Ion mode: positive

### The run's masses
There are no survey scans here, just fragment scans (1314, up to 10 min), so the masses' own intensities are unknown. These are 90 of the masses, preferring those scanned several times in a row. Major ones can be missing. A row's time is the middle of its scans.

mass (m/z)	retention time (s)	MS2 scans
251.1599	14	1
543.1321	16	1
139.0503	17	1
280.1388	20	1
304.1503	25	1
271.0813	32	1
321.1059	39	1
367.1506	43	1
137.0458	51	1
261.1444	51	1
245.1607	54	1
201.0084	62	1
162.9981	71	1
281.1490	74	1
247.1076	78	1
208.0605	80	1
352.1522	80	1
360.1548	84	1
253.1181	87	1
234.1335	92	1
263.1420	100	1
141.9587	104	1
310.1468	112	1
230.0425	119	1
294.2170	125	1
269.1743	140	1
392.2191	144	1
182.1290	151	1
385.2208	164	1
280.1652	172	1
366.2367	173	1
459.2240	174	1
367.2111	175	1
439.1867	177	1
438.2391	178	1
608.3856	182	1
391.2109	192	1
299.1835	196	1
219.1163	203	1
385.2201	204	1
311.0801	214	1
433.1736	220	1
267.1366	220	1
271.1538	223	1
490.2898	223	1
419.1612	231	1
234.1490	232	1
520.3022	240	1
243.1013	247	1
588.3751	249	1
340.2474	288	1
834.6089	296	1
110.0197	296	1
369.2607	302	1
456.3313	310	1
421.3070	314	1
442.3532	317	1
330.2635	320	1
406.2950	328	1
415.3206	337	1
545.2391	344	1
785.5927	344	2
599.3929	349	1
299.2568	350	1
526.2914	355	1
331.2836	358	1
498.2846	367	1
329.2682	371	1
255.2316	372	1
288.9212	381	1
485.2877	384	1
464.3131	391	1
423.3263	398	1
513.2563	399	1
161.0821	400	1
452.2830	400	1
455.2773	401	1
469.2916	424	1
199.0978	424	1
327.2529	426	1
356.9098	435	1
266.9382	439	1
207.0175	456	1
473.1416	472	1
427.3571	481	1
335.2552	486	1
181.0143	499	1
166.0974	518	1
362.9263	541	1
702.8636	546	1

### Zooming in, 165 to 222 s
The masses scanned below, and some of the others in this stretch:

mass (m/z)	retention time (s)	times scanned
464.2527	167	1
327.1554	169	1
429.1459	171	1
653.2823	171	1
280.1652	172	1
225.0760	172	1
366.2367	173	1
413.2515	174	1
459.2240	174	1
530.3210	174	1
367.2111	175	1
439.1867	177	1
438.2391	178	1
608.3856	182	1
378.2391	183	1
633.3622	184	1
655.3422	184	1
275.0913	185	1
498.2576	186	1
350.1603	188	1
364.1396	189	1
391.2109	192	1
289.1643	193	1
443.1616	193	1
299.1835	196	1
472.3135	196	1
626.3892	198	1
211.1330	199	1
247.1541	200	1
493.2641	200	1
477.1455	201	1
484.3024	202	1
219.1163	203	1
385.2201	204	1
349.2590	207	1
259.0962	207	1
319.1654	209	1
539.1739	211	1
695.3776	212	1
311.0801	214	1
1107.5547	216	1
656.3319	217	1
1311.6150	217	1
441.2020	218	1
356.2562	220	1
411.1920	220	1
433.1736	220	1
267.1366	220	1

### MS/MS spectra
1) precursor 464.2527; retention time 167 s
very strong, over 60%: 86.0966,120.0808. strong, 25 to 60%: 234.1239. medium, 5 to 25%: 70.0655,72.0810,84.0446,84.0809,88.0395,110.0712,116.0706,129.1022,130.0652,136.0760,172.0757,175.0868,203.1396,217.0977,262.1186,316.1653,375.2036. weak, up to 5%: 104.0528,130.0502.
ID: C22H34N5O6+; most likely C22H33N5O6 as [M+H]+. No structure assigned.
Structure candidates for C22H33N5O6 [M+H]+, most likely first:
  CC(C)CC(NC(=O)C(Cc1ccccc1)NC(=O)C(N)CC(N)=O)C(=O)NC(C)C(=O)O (in silico) (12%)
  CCC(C)C(NC(=O)C(Cc1ccccc1)NC(=O)C(N)CC(N)=O)C(=O)NC(C)C(=O)O (in silico) (6%)
  something else (82%)
Peaks:
  70.0655 = C4H8N+
  72.0810 = C4H10N+
  84.0446 = C4H6NO+
  84.0809 = C5H10N+
  86.0966 = C5H12N+
  88.0395 = C3H6NO2+
  110.0712 = C5H8N3+
  116.0706 = C5H10NO2+
  120.0808 = C8H10N+
  129.1022 = C6H13N2O+
  130.0502 = C5H8NO3+
  130.0652 = C9H8N+
  136.0760 = C8H10NO+
  172.0757 = C11H10NO+
  175.0868 = C10H11N2O+
  203.1396 = C9H19N2O3+
  217.0977 = C12H13N2O2+
  234.1239 = C12H16N3O2+
  262.1186 = C13H16N3O3+
  316.1653 = C17H22N3O3+
  375.2036 = C19H27N4O4+ (loss of C3H7NO2)

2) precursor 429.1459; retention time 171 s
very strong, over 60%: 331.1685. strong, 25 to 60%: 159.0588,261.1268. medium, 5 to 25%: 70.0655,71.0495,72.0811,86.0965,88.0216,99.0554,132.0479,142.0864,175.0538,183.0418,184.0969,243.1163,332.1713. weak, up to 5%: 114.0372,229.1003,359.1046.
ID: C15H30N2O8PS+; most likely C15H29N2O8PS as [M+H]+. No structure assigned. Class: Carboxylic acids and derivatives.
Structure candidates for C15H29N2O8PS [M+H]+, most likely first:
  butanoyl-4'-phosphopantetheine, CCCC(=O)SCCNC(=O)CCNC(=O)C(O)C(C)(C)COP(=O)(O)O (48%)
  something else (52%)
Peaks:
  70.0655 = C4H8N+
  71.0495 = C4H7O+
  72.0811 = C4H10N+
  86.0965 = C5H12N+
  88.0216 = C3H6NS+
  99.0554 = C4H7N2O+
  114.0372 = C5H8NS+
  132.0479 = C5H10NOS+
  142.0864 = C7H12NO2+
  159.0588 = C6H11N2OS+
  183.0418 = C5H12O5P+
  184.0969 = C9H14NO3+
  229.1003 = C10H17N2O2S+
  243.1163 = C11H19N2O2S+
  261.1268 = C11H21N2O3S+
  331.1685 = C15H27N2O4S+ (loss of H3PO4)
  359.1046 = C11H24N2O7PS+ (loss of C4H6O)

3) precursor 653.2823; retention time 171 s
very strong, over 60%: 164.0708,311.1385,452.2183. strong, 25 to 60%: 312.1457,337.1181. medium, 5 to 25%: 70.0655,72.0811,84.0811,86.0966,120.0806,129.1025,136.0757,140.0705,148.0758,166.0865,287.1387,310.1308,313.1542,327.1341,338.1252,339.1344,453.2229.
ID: Ion C36H40F3N2O6+; neutral C36H39F3N2O6, RDBE 17; structure open.
Peaks:
  70.0655 = C4H8N+
  72.0811 = C4H10N+
  84.0811 = C5H10N+
  86.0966 = C5H12N+
  120.0806 = C8H10N+
  129.1025 = C6H13N2O+
  136.0757 = C8H10NO+
  140.0705 = C7H10NO2+
  148.0758 = C9H10NO+
  164.0708 = C9H10NO2+
  287.1387 = C16H19N2O3+
  311.1385 = C18H19N2O3+
  312.1457 = C15H22NO6+
  313.1542 = C18H21N2O3+

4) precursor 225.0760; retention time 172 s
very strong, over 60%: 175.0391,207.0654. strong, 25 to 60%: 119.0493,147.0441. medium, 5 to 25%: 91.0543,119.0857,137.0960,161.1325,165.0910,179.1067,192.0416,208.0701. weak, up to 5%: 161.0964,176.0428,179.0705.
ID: Level 2: Sinapic acid | C11H12O5 | [M+H]+ | COc1cc(C=CC(=O)O)cc(OC)c1O. Belongs to Phenylpropanoids and polyketides > Cinnamic acids and derivatives.
Peaks:
  91.0543 = C7H7+ benzyl/tropylium
  119.0493 = C8H7O+
  147.0441 = C9H7O2+ coumaroyl acylium
  175.0391 = C10H7O3+
  179.0705 = C10H11O3+ (loss of CH2O2)
  192.0416 = C10H8O4+•
  207.0654 = C11H11O4+ (loss of H2O)

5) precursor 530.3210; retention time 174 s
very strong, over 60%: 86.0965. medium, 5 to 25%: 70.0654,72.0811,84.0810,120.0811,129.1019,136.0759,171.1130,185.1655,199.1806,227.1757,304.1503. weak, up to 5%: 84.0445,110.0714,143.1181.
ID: C24H44N5O8+; most likely C24H43N5O8 as [M+H]+. No structure assigned.
Peaks:
  70.0654 = C4H8N+
  72.0811 = C4H10N+
  84.0445 = C4H6NO+
  84.0810 = C5H10N+
  86.0965 = C5H12N+
  110.0714 = C5H8N3+
  120.0811 = C8H10N+
  129.1019 = C6H13N2O+
  136.0759 = C8H10NO+
  143.1181 = C7H15N2O+
  171.1130 = C8H15N2O2+
  185.1655 = C10H21N2O+
  199.1806 = C11H23N2O+
  227.1757 = C12H23N2O2+
  304.1503 = C12H22N3O6+

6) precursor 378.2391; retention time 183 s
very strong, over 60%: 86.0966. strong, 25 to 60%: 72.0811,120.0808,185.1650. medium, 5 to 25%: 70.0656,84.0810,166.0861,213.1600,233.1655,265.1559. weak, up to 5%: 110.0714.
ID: C20H32N3O4+; most likely C20H31N3O4 as [M+H]+. No structure assigned.
Structure candidates for C20H31N3O4 [M+H]+, most likely first:
  Ile-Phe-Val, CCC(C)C(N)C(=O)NC(Cc1ccccc1)C(=O)NC(C(=O)O)C(C)C (23%)
  Leu-Phe-Val, CC(C)CC(N)C(=O)NC(Cc1ccccc1)C(=O)NC(C(=O)O)C(C)C (5%)
  Leu-Val-Phe, CC(C)CC(N)C(=O)NC(C(=O)NC(Cc1ccccc1)C(=O)O)C(C)C (4%)
  something else (68%)
Peaks:
  70.0656 = C4H8N+
  72.0811 = C4H10N+
  84.0810 = C5H10N+
  86.0966 = C5H12N+
  110.0714 = C5H8N3+
  120.0808 = C8H10N+
  166.0861 = C9H12NO2+
  185.1650 = C10H21N2O+
  213.1600 = C11H21N2O2+
  233.1655 = C14H21N2O+
  265.1559 = C14H21N2O3+

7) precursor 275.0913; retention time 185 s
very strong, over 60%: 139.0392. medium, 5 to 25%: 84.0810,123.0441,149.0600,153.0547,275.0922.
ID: C15H15O5+; most likely C15H14O5 as [M+H]+. No structure assigned.
Structure candidates for C15H14O5 [M+H]+, most likely first:
  Luteoliflavan, Oc1cc(O)c2c(c1)OC(c1ccc(O)c(O)c1)CC2 (14%)
  Afzelechin, Oc1ccc(C2Oc3cc(O)cc(O)c3CC2O)cc1 (3%)
  something else (83%)
Peaks:
  123.0441 = C7H7O2+
  139.0392 = C7H7O3+
  149.0600 = C9H9O2+
  153.0547 = C8H9O3+
  275.0922 = precursor

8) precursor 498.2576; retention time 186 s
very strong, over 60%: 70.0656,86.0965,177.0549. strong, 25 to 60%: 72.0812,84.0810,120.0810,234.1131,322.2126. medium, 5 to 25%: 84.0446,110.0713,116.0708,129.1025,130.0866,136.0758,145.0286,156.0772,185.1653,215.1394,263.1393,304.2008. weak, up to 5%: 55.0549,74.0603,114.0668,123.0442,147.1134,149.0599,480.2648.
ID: C27H36N3O6+; most likely C27H35N3O6 as [M+H]+. No structure assigned.
Structure candidates for C27H35N3O6 [M+H]+, most likely first:
  Di-feruloyl-spermidine, COc1cc(C=CC(=O)NCCCCNCCCNC(=O)C=Cc2ccc(O)c(OC)c2)ccc1O (12%)
  COc1cc(C=CC(=O)NCCCN(CCCCN)C(=O)C=Cc2ccc(O)c(OC)c2)ccc1O (5%)
  COc1cc(C=CC(=O)NCCCCN(CCCN)C(=O)C=Cc2ccc(O)c(OC)c2)ccc1O (4%)
  something else (79%)
Peaks:
  55.0549 = C4H7+
  70.0656 = C4H8N+
  72.0812 = C4H10N+
  74.0603 = C3H8NO+
  84.0446 = C4H6NO+
  84.0810 = C5H10N+
  86.0965 = C5H12N+
  110.0713 = C5H8N3+
  114.0668 = C4H8N3O+
  116.0708 = C5H10NO2+
  120.0810 = C8H10N+
  123.0442 = C7H7O2+
  129.1025 = C6H13N2O+
  130.0866 = C6H12NO2+
  136.0758 = C8H10NO+
  145.0286 = C9H5O2+
  147.1134 = C6H15N2O2+
  149.0599 = C9H9O2+
  156.0772 = C6H10N3O2+
  177.0549 = C10H9O3+
  185.1653 = C10H21N2O+
  215.1394 = C10H19N2O3+
  234.1131 = C13H16NO3+
  263.1393 = C14H19N2O3+
  304.2008 = C17H26N3O2+
  322.2126 = C17H28N3O3+

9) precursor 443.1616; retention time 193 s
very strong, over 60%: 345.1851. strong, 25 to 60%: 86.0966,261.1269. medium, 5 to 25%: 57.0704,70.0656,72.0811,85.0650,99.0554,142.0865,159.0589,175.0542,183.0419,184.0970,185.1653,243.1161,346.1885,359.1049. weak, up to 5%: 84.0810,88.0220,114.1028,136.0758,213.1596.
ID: C16H32N2O8PS+; most likely C16H31N2O8PS as [M+H]+. No structure assigned. Class: Carboxylic acids and derivatives.
Peaks:
  57.0704 = C4H9+
  70.0656 = C4H8N+
  72.0811 = C4H10N+
  84.0810 = C5H10N+
  85.0650 = C5H9O+
  86.0966 = C5H12N+
  88.0220 = C3H6NS+
  99.0554 = C4H7N2O+
  136.0758 = C8H10NO+
  142.0865 = C7H12NO2+
  159.0589 = C6H11N2OS+
  183.0419 = C5H12O5P+
  184.0970 = C9H14NO3+
  185.1653 = C10H21N2O+
  213.1596 = C11H21N2O2+
  243.1161 = C11H19N2O2S+
  261.1269 = C11H21N2O3S+
  345.1851 = C16H29N2O4S+ (loss of H3PO4)
  359.1049 = C11H24N2O7PS+ (loss of C5H8O)

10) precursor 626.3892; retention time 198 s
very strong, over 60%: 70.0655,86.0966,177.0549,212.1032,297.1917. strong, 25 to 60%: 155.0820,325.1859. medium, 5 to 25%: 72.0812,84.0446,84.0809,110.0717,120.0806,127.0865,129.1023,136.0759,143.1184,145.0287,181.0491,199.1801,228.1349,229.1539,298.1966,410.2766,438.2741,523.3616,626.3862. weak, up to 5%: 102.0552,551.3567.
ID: C29H52N7O8+; most likely C29H51N7O8 as [M+H]+. No structure assigned. Class: Polypeptides.
Peaks:
  70.0655 = C4H8N+
  72.0812 = C4H10N+
  84.0446 = C4H6NO+
  84.0809 = C5H10N+
  86.0966 = C5H12N+
  102.0552 = C4H8NO2+
  110.0717 = C5H8N3+
  120.0806 = C8H10N+
  127.0865 = C6H11N2O+
  129.1023 = C6H13N2O+
  136.0759 = C8H10NO+
  143.1184 = C7H15N2O+
  145.0287 = C9H5O2+
  155.0820 = C7H11N2O2+
  177.0549 = C10H9O3+
  181.0491 = C9H9O4+
  199.1801 = C11H23N2O+
  212.1032 = C9H14N3O3+
  228.1349 = C10H18N3O3+
  229.1539 = C11H21N2O3+
  438.2741 = C26H36N3O3+
  523.3616 = C26H47N6O5+
  551.3567 = C27H47N6O6+ (loss of C2H5NO2)
  626.3862 = precursor

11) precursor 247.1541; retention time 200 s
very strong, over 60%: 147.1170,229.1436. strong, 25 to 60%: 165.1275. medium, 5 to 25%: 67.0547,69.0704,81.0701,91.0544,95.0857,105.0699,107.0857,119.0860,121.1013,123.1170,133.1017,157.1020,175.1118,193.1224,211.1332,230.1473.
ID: C12H23O5+; most likely C12H22O5 as [M+H]+. No structure assigned.
Structure candidates for C12H22O5 [M+H]+, most likely first:
  3-hydroxydodecanedioic acid, O=C(O)CCCCCCCCC(O)CC(=O)O (43%)
  6-hydroxydodecanedioic acid, O=C(O)CCCCCC(O)CCCCC(=O)O (8%)
  5-hydroxydodecanedioic acid, O=C(O)CCCCCCC(O)CCCC(=O)O (5%)
  something else (44%)
Peaks:
  67.0547 = C5H7+
  69.0704 = C5H9+
  81.0701 = C6H9+
  91.0544 = C7H7+
  95.0857 = C7H11+
  105.0699 = C8H9+
  107.0857 = C8H11+
  119.0860 = C9H11+
  121.1013 = C9H13+
  123.1170 = C9H15+
  133.1017 = C10H13+
  147.1170 = C11H15+
  157.1020 = C12H13+
  165.1275 = C11H17O+
  175.1118 = C12H15O+
  193.1224 = C12H17O2+ (loss of 3 H2O)
  211.1332 = C12H19O3+ (loss of 2 H2O)
  229.1436 = C12H21O4+ (loss of H2O)

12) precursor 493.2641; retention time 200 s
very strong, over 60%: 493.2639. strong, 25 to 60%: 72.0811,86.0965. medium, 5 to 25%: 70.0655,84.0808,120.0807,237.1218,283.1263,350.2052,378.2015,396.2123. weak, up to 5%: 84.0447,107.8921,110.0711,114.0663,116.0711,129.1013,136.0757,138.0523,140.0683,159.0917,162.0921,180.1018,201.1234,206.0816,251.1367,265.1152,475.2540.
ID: C22H38N4NaO7+; most likely C22H38N4O7 as [M+Na]+. No structure assigned.
Peaks:
  70.0655 = C4H8N+
  72.0811 = C4H10N+
  84.0447 = C4H6NO+
  84.0808 = C5H10N+
  86.0965 = C5H12N+
  110.0711 = C5H8N3+
  114.0663 = C4H8N3O+
  116.0711 = C5H10NO2+
  120.0807 = C8H10N+
  136.0757 = C8H10NO+
  138.0523 = C5H9NNaO2+
  140.0683 = C5H11NNaO2+
  159.0917 = C10H11N2+
  162.0921 = C10H12NO+
  180.1018 = C10H14NO2+
  201.1234 = C9H17N2O3+
  206.0816 = C11H12NO3+
  237.1218 = C10H18N2NaO3+
  251.1367 = C11H20N2NaO3+
  350.2052 = C16H29N3NaO4+
  475.2540 = C22H36N4NaO6+ (loss of H2O)
  493.2639 = precursor

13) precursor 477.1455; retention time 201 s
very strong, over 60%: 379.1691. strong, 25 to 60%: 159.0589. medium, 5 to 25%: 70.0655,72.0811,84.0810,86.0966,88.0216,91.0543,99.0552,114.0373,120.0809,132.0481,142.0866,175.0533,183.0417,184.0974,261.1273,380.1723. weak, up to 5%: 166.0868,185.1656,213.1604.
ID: C19H30N2O8PS+; most likely C19H29N2O8PS as [M+H]+. No structure assigned. Class: Carboxylic acids and derivatives.
Structure candidates for C19H29N2O8PS [M+H]+, most likely first:
  CC(C)(COP(=O)(O)O)C(O)C(=O)NCCC(=O)NCCSC(=O)Cc1ccccc1 (in silico) (22%)
  something else (78%)
Peaks:
  70.0655 = C4H8N+
  72.0811 = C4H10N+
  84.0810 = C5H10N+
  86.0966 = C5H12N+
  88.0216 = C3H6NS+
  91.0543 = C7H7+
  99.0552 = C4H7N2O+
  114.0373 = C5H8NS+
  120.0809 = C8H10N+
  132.0481 = C5H10NOS+
  142.0866 = C7H12NO2+
  159.0589 = C6H11N2OS+
  166.0868 = C9H12NO2+
  175.0533 = C6H11N2O2S+
  183.0417 = C5H12O5P+
  184.0974 = C9H14NO3+
  185.1656 = C10H21N2O+
  213.1604 = C11H21N2O2+
  379.1691 = C19H27N2O4S+ (loss of H3PO4)

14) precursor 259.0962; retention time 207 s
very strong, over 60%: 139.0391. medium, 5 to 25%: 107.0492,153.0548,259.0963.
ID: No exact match. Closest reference: Equol, Oc1ccc(C2COc3cc(O)ccc3C2)cc1 ([M+H]+ 243.1016), shifted by +15.9949 (+O). (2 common, 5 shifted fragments) Likely C15H14O4, observed as [M+H]+. Treat the relationship as a lead only.
Peaks:
  107.0492 = C7H7O+
  139.0391 = C7H7O3+
  153.0548 = C8H9O3+
  259.0963 = precursor

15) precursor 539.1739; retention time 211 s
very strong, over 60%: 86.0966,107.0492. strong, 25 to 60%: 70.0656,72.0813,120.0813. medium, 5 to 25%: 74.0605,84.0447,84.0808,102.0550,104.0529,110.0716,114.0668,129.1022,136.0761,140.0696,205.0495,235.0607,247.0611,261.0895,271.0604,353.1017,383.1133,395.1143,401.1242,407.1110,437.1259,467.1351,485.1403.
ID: Low-mass fragments fit 136.0761 C8H10NO+, 120.0813 C8H10N+, 107.0492 C7H7O+, 102.0550 C4H8NO2+, 86.0966 C5H12N+, 84.0808 C5H10N+, 84.0447 C4H6NO+, 74.0605 C3H8NO+, 72.0813 C4H10N+, 70.0656 C4H8N+.

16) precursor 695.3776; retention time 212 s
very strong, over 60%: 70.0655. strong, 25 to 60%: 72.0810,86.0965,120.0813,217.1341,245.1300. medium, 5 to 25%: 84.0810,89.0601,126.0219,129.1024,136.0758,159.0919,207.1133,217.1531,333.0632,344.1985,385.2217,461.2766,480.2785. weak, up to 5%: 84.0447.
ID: C36H51N6O8+; most likely C36H50N6O8 as [M+H]+. No structure assigned.
Structure candidates for C36H50N6O8 [M+H]+, most likely first:
  CC(NC(=O)C(N)Cc1ccc(O)cc1)C(=O)N1CCCC1C(=O)NC(Cc1ccccc1)C(=O)NC(C(=O)NC(C(=O)O)C(C)C)C(C)C (in silico) (23%)
  something else (77%)
Peaks:
  70.0655 = C4H8N+
  72.0810 = C4H10N+
  84.0447 = C4H6NO+
  84.0810 = C5H10N+
  86.0965 = C5H12N+
  120.0813 = C8H10N+
  129.1024 = C6H13N2O+
  136.0758 = C8H10NO+
  159.0919 = C10H11N2+
  207.1133 = C11H15N2O2+
  217.1341 = C13H17N2O+
  461.2766 = C24H37N4O5+
  480.2785 = C32H36N2O2+•

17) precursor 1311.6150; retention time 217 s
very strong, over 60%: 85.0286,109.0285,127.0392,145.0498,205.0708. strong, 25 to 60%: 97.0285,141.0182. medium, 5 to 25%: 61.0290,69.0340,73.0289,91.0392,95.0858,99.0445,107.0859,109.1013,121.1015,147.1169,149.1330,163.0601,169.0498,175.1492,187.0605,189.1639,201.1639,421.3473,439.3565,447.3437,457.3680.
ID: C61H99O30+; most likely C61H98O30 as [M+H]+. No structure assigned.
Peaks:
  61.0290 = C2H5O2+
  69.0340 = C4H5O+
  73.0289 = C3H5O2+
  85.0286 = C4H5O2+
  91.0392 = C3H7O3+
  95.0858 = C7H11+
  97.0285 = C5H5O2+
  99.0445 = C5H7O2+
  107.0859 = C8H11+
  109.0285 = C6H5O2+
  109.1013 = C8H13+
  121.1015 = C9H13+
  127.0392 = C6H7O3+
  141.0182 = C6H5O4+
  145.0498 = C6H9O4+
  147.1169 = C11H15+
  149.1330 = C11H17+
  163.0601 = C6H11O5+
  169.0498 = C8H9O4+
  175.1492 = C13H19+
  187.0605 = C8H11O5+
  189.1639 = C14H21+
  201.1639 = C15H21+
  205.0708 = C8H13O6+
  421.3473 = C30H45O+
  439.3565 = C30H47O2+
  457.3680 = C30H49O3+

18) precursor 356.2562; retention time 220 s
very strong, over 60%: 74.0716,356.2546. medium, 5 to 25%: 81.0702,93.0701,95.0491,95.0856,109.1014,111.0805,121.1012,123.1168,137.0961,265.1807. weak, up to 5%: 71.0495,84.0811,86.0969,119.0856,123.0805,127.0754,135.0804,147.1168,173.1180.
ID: Ion formula probably C18H34N3O4+. This scan alone may not settle the call.
Peaks:
  71.0495 = C4H7O+
  81.0702 = C6H9+
  84.0811 = C5H10N+
  86.0969 = C5H12N+
  93.0701 = C7H9+
  95.0491 = C6H7O+
  95.0856 = C7H11+
  109.1014 = C8H13+
  111.0805 = C7H11O+
  119.0856 = C9H11+
  121.1012 = C9H13+
  123.0805 = C8H11O+
  123.1168 = C9H15+
  127.0754 = C7H11O2+
  135.0804 = C9H11O+
  137.0961 = C9H13O+
  147.1168 = C11H15+
  173.1180 = C9H17O3+
  265.1807 = C16H25O3+ (loss of C2H9N3O)
  356.2546 = precursor

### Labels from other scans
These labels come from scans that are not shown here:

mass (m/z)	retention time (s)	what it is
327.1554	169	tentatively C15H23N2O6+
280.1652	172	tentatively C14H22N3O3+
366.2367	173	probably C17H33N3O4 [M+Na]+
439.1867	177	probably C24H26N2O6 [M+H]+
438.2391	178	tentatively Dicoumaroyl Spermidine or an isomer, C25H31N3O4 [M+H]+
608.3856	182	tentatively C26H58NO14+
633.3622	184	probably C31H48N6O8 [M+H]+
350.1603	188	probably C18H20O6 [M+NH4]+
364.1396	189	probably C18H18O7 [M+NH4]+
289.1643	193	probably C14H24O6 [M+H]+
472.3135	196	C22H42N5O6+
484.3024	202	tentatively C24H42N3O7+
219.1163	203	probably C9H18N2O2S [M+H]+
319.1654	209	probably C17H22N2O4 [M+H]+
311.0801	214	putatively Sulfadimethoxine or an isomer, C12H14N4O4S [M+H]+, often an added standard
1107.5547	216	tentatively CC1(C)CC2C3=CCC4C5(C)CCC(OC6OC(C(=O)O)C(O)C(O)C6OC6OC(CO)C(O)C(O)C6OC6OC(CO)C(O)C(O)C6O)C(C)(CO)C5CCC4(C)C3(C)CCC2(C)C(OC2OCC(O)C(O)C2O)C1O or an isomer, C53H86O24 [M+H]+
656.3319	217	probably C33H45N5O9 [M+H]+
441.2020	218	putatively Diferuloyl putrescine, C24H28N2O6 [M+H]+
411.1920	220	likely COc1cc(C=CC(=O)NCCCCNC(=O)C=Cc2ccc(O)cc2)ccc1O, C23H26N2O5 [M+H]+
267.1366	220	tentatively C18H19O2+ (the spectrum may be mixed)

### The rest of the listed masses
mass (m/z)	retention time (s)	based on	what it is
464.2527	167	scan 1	probably C22H33N5O6 [M+H]+
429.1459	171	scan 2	probably C15H29N2O8PS [M+H]+
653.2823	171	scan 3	C36H40F3N2O6+
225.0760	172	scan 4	putatively Sinapic acid, C11H12O5 [M+H]+
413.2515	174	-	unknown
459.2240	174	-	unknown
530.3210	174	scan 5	probably C24H43N5O8 [M+H]+
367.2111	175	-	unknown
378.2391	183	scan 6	probably C20H31N3O4 [M+H]+
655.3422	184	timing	probably [M+Na]+ of the molecule that gives 633.3622 (C31H48N6O8)
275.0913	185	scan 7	probably C15H14O5 [M+H]+
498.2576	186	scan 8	probably C27H35N3O6 [M+H]+
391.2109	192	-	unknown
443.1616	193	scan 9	probably C16H31N2O8PS [M+H]+
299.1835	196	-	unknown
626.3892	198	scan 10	probably C29H51N7O8 [M+H]+
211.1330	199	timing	probably [M+H-2H2O]+ of the molecule that gives 247.1541 (C12H22O5)
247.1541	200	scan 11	probably C12H22O5 [M+H]+
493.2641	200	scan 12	probably C22H38N4O7 [M+Na]+
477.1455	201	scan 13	probably C19H29N2O8PS [M+H]+
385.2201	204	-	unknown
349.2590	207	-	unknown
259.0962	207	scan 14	probably C15H14O4 [M+H]+
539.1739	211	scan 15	unknown
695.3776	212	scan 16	probably C36H50N6O8 [M+H]+
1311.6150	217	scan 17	probably C61H98O30 [M+H]+
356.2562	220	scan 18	tentatively C18H34N3O4+
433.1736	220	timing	probably [M+Na]+ of the molecule that gives 411.1920 (C23H26N2O5)

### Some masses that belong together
- At 184 s, 2 masses probably come from one molecule, C31H48N6O8: 633.3622 [M+H]+ and 655.3422 [M+Na]+.
- At 200 s, 2 masses probably come from one molecule, C12H22O5: 247.1541 [M+H]+ and 211.1330 [M+H-2H2O]+.
- At 220 s, 2 masses probably come from one molecule, likely COc1cc(C=CC(=O)NCCCCNC(=O)C=Cc2ccc(O)cc2)ccc1O (C23H26N2O5): 411.1920 [M+H]+ and 433.1736 [M+Na]+.